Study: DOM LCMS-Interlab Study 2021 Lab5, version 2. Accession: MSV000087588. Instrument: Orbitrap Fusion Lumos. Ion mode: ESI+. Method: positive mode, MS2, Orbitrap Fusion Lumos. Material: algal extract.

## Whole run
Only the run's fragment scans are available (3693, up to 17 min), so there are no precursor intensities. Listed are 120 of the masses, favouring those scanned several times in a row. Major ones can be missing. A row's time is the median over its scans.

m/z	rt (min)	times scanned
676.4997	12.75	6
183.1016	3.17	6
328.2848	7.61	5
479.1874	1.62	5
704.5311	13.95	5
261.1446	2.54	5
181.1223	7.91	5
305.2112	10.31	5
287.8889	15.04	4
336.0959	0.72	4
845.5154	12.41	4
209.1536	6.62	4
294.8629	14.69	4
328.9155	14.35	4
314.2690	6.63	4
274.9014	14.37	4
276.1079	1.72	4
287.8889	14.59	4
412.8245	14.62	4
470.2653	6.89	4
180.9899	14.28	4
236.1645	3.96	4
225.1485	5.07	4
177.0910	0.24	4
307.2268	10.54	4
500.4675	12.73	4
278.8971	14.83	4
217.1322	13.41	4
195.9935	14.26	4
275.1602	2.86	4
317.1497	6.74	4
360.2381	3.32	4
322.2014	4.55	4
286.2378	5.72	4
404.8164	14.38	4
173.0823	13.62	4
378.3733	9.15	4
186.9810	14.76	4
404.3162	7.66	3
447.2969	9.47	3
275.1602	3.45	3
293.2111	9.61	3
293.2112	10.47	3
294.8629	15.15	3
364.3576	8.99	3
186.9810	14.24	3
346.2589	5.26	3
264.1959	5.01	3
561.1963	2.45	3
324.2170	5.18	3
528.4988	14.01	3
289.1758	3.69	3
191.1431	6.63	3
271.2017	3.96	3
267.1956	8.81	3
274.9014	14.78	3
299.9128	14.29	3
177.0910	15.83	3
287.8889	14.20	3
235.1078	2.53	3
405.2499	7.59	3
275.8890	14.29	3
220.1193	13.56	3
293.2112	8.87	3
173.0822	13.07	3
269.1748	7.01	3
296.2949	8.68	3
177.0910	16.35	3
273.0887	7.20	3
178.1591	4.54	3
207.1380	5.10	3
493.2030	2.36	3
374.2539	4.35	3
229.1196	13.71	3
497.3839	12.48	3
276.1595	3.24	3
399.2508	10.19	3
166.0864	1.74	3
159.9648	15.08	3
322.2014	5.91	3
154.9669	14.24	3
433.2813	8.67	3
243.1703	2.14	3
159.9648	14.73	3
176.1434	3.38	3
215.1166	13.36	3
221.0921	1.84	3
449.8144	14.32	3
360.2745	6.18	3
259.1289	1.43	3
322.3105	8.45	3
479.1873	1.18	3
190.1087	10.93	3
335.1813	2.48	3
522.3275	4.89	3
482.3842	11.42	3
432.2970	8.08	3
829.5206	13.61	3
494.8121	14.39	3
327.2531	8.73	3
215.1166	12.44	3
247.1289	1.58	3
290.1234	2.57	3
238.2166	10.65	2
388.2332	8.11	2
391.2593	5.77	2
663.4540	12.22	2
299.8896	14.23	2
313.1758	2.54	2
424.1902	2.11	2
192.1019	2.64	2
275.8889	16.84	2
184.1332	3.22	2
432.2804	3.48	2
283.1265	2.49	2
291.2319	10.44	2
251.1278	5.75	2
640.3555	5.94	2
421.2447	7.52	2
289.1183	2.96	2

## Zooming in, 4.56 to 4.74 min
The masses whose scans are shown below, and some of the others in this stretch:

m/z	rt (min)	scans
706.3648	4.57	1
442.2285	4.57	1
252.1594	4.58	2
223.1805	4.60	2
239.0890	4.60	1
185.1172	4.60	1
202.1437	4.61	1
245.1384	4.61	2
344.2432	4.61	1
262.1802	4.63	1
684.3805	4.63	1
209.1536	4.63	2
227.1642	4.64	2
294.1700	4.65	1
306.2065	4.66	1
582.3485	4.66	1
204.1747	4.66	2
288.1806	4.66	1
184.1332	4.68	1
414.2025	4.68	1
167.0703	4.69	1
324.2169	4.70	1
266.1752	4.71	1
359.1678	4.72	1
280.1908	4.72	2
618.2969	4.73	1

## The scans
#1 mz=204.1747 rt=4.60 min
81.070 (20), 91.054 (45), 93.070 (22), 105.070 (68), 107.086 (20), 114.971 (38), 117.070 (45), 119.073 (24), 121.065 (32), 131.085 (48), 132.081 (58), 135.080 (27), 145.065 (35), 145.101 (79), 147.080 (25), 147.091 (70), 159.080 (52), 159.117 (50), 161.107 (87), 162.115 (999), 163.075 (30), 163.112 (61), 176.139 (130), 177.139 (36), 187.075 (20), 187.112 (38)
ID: Best ion formula, uncertain: C14H22N+. This spectrum alone may not be enough to confirm it. Much of the strong signal is not assigned to this ion.

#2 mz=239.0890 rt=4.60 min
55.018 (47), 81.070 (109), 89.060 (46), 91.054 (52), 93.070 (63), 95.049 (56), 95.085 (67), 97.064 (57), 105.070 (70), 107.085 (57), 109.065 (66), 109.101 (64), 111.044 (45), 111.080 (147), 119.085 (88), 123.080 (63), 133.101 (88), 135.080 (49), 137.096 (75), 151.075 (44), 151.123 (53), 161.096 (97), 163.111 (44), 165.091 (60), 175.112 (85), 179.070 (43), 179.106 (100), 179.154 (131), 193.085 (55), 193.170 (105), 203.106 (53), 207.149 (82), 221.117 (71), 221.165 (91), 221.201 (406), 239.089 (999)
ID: Best ion formula, uncertain: C10H16NaO5+. Another ion of the same compound would help confirm this.

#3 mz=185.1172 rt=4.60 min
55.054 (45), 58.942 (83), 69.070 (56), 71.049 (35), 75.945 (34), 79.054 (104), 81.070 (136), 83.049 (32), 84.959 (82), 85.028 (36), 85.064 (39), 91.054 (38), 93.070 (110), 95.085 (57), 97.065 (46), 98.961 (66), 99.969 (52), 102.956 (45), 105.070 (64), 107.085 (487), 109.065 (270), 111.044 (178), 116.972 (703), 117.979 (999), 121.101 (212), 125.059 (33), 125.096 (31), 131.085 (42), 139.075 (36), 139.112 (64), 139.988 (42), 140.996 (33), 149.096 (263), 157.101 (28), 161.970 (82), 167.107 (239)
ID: Mass differences fit H2O to 167.107, 2 H2O to 149.096, CH2O2 + H2O to 121.101. Peaks explained: 149.096 C10H13O+, 109.065 C7H9O+, 107.085 C8H11+. Likely formula C10H16O3 ([M+H]+, ion C10H17O3+).

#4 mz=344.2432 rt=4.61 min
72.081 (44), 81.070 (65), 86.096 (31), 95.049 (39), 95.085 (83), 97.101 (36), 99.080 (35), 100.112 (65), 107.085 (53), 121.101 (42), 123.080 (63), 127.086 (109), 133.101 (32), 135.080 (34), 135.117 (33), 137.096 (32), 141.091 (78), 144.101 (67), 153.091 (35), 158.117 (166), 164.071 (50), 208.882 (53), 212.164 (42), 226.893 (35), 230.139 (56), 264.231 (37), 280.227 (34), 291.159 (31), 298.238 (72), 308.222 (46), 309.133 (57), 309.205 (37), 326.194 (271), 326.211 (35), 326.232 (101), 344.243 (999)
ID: Mass differences fit H2O to 326.232, H2O + NH3 to 309.205, 2 H2O to 308.222, CH2O2 to 298.238. Assigned ions: 326.232 C18H32NO4+, 158.117 C8H16NO2+, 95.085 C7H11+. Best ion formula, uncertain: C18H34NO5+.

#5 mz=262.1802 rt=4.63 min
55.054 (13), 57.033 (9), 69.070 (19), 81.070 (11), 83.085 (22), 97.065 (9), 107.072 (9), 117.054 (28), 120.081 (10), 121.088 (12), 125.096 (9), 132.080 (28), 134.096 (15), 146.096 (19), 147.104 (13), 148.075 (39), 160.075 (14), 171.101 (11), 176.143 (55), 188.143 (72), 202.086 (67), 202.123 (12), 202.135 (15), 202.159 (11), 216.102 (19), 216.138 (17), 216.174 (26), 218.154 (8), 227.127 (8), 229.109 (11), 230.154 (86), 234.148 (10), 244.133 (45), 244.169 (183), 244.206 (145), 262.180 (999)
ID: Peaks explained: 244.169 C16H22NO+, 230.154 C15H20NO+, 188.143 C13H18N+, 176.143 C12H18N+, 148.075 C9H10NO+, 132.080 C9H10N+. Composition C16H24NO2+; not identified further.

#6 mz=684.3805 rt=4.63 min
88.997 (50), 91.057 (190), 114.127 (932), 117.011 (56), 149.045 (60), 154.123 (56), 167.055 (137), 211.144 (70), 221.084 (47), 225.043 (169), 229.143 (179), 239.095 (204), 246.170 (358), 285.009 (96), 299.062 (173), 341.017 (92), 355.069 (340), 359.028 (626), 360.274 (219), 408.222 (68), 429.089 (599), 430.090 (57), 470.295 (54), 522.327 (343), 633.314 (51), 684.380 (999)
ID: Mass differences fit C6H10O5 to 522.327, C12H20O10 to 360.274. Low-mass fragments fit 154.123 C9H16NO+, 114.127 C7H16N+.

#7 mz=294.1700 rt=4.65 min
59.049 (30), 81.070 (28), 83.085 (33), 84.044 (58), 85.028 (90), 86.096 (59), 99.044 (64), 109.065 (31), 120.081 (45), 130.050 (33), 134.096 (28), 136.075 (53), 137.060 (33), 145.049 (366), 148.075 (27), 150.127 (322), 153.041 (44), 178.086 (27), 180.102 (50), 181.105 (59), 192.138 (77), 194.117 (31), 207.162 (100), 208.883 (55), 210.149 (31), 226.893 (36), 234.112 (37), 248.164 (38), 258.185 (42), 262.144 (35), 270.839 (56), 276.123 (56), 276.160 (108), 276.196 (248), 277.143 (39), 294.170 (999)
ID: Composition C16H24NO4+; not identified further.

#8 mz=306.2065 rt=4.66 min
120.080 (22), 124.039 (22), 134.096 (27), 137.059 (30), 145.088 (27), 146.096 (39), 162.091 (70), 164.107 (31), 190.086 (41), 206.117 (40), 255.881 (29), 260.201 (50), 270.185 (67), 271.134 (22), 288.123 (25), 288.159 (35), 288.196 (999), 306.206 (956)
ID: Assigned product ions: 288.196 C18H26NO2+, 162.091 C10H12NO+. Composition C18H28NO3+; not identified further.

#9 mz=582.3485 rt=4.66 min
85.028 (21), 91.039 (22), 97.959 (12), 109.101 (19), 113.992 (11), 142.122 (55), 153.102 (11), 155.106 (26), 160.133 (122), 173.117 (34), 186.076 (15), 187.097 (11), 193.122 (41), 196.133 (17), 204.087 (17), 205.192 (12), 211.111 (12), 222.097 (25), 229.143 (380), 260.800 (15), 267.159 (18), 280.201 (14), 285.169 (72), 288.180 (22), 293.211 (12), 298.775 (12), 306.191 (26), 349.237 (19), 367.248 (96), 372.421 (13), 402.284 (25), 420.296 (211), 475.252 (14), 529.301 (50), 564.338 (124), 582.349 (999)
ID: Mass differences fit C6H10O5 to 420.296. Low-mass fragments fit 173.117 C9H17O3+, 160.133 C8H18NO2+, 155.106 C9H15O2+, 142.122 C8H16NO+, 91.039 C3H7O3+.

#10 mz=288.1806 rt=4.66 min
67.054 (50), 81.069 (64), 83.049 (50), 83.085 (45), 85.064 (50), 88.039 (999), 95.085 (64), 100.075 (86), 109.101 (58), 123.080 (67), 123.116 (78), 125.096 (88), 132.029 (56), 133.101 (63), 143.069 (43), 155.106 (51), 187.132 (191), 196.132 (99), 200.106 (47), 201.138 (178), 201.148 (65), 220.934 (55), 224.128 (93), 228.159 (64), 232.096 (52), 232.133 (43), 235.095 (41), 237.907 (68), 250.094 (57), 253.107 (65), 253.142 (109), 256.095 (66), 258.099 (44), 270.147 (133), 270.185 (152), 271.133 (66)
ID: Mass differences fit H2O + NH3 to 253.142. Likely formula C14H25NO5 ([M+H]+, ion C14H26NO5+). A better scan would help confirm this.

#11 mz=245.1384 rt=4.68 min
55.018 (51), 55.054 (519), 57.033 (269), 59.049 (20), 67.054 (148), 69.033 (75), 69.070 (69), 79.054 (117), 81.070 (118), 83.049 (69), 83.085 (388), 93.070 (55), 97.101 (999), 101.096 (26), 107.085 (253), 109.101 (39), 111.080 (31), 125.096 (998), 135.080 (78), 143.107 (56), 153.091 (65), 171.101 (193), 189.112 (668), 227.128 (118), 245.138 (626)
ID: Peaks explained: 189.112 C9H17O4+, 125.096 C8H13O+, 97.101 C7H13+. Composition C12H21O5+; not identified further.

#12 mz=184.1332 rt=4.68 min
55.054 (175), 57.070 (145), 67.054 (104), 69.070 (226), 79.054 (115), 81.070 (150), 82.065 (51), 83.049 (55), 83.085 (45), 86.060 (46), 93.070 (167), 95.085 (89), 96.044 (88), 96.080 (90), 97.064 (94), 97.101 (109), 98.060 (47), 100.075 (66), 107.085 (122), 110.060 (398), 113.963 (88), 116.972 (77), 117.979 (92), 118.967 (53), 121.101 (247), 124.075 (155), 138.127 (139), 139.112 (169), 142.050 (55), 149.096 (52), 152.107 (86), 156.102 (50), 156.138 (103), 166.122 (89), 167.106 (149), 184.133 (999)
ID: Peaks explained: 139.112 C9H15O+, 121.101 C9H13+, 110.060 C6H8NO+, 93.070 C7H9+, 69.070 C5H9+, 55.054 C4H7+. Composition C10H18NO2+; not identified further.

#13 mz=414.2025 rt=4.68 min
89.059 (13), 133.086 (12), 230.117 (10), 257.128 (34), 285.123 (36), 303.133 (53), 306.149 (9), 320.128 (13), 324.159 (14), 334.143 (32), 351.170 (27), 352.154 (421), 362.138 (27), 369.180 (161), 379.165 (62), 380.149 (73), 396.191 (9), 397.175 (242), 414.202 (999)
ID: Composition C22H28N3O5+; not identified further.

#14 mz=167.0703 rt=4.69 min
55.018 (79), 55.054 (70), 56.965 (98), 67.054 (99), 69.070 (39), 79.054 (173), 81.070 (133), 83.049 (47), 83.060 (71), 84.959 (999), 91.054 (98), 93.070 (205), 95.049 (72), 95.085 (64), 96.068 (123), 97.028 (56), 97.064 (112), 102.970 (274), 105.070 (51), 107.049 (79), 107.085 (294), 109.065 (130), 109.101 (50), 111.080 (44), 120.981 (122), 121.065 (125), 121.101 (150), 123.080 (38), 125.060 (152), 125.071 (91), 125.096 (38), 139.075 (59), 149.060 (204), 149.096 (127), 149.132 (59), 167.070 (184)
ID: Mass differences fit H2O to 149.060, C2H2O to 125.060, C2H2O3 to 93.070, C3H2O3 to 81.070. Peaks explained: 149.060 C9H9O2+, 93.070 C7H9+. Likely formula C9H10O3 ([M+H]+, ion C9H11O3+).

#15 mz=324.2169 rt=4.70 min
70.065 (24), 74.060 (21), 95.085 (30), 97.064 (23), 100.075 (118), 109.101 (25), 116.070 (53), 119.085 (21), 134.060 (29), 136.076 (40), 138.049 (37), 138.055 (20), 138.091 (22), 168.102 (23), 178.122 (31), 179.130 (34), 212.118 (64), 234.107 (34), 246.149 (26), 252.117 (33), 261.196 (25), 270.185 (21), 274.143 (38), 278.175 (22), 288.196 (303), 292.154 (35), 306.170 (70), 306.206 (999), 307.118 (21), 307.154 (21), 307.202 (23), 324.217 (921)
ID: Assigned product ions: 306.206 C18H28NO3+, 288.196 C18H26NO2+, 116.070 C5H10NO2+, 100.075 C5H10NO+. Likely formula C18H29NO4 ([M+H]+, ion C18H30NO4+).
Chance of each structure for C18H29NO4 [M+H]+:
  CCCCCC(O)C=CCN(C)CC(O)c1ccc(O)c(O)c1, p=0.12
  none of these, p=0.88

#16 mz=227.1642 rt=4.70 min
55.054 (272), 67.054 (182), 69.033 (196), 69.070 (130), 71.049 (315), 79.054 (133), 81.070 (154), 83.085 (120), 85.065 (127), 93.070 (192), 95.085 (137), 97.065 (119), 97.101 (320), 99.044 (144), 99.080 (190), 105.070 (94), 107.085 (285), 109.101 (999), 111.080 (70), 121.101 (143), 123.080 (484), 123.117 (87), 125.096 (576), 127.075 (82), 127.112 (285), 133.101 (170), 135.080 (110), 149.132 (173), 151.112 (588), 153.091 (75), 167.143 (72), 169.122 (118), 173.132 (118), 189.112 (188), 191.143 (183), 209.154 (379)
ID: Peaks explained: 151.112 C10H15O+, 125.096 C8H13O+, 109.101 C8H13+. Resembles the [M+H-H2O]+ spectrum of 3-hydroxy-4-decenoic acid (CCCCCC=CC(O)CC(=O)O, m/z 169.1223); the precursor differs by +C3H6O. 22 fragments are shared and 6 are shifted. That gives C13H23O3+. The link is tentative.

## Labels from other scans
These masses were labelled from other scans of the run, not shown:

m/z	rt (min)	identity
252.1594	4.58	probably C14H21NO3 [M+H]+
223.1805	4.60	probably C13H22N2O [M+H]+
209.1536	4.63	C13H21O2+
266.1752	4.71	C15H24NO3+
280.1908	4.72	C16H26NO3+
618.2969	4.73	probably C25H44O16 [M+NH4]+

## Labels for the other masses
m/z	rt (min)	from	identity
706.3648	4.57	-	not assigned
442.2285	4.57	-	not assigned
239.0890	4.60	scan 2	tentatively C10H16NaO5+
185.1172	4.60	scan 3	probably C10H16O3 [M+H]+
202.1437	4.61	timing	probably [M+NH4]+ of the molecule that gives 185.1172 (C10H16O3)
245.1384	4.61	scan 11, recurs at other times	C12H21O5+ (perhaps background, or a peak's tail)
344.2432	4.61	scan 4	tentatively C18H34NO5+
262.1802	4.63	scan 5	C16H24NO2+
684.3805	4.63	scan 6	not assigned
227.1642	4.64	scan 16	C13H23O3+
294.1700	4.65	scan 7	C16H24NO4+
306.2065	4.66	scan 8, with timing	probably [M+H-H2O]+ of the molecule that gives 324.2169 (C18H29NO4)
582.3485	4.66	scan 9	not assigned
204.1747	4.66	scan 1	tentatively C14H22N+ (the spectrum may be mixed)
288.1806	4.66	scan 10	probably C14H25NO5 [M+H]+
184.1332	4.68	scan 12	C10H18NO2+
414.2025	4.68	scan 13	C22H28N3O5+
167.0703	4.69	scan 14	probably C9H10O3 [M+H]+
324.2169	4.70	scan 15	probably C18H29NO4 [M+H]+
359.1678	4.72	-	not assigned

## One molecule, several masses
- At 4.60 min, 2 masses probably come from one molecule, C10H16O3: 185.1172 [M+H]+ and 202.1437 [M+NH4]+.
- At 4.70 min, 2 masses probably come from one molecule, C18H29NO4: 324.2169 [M+H]+ and 306.2065 [M+H-H2O]+.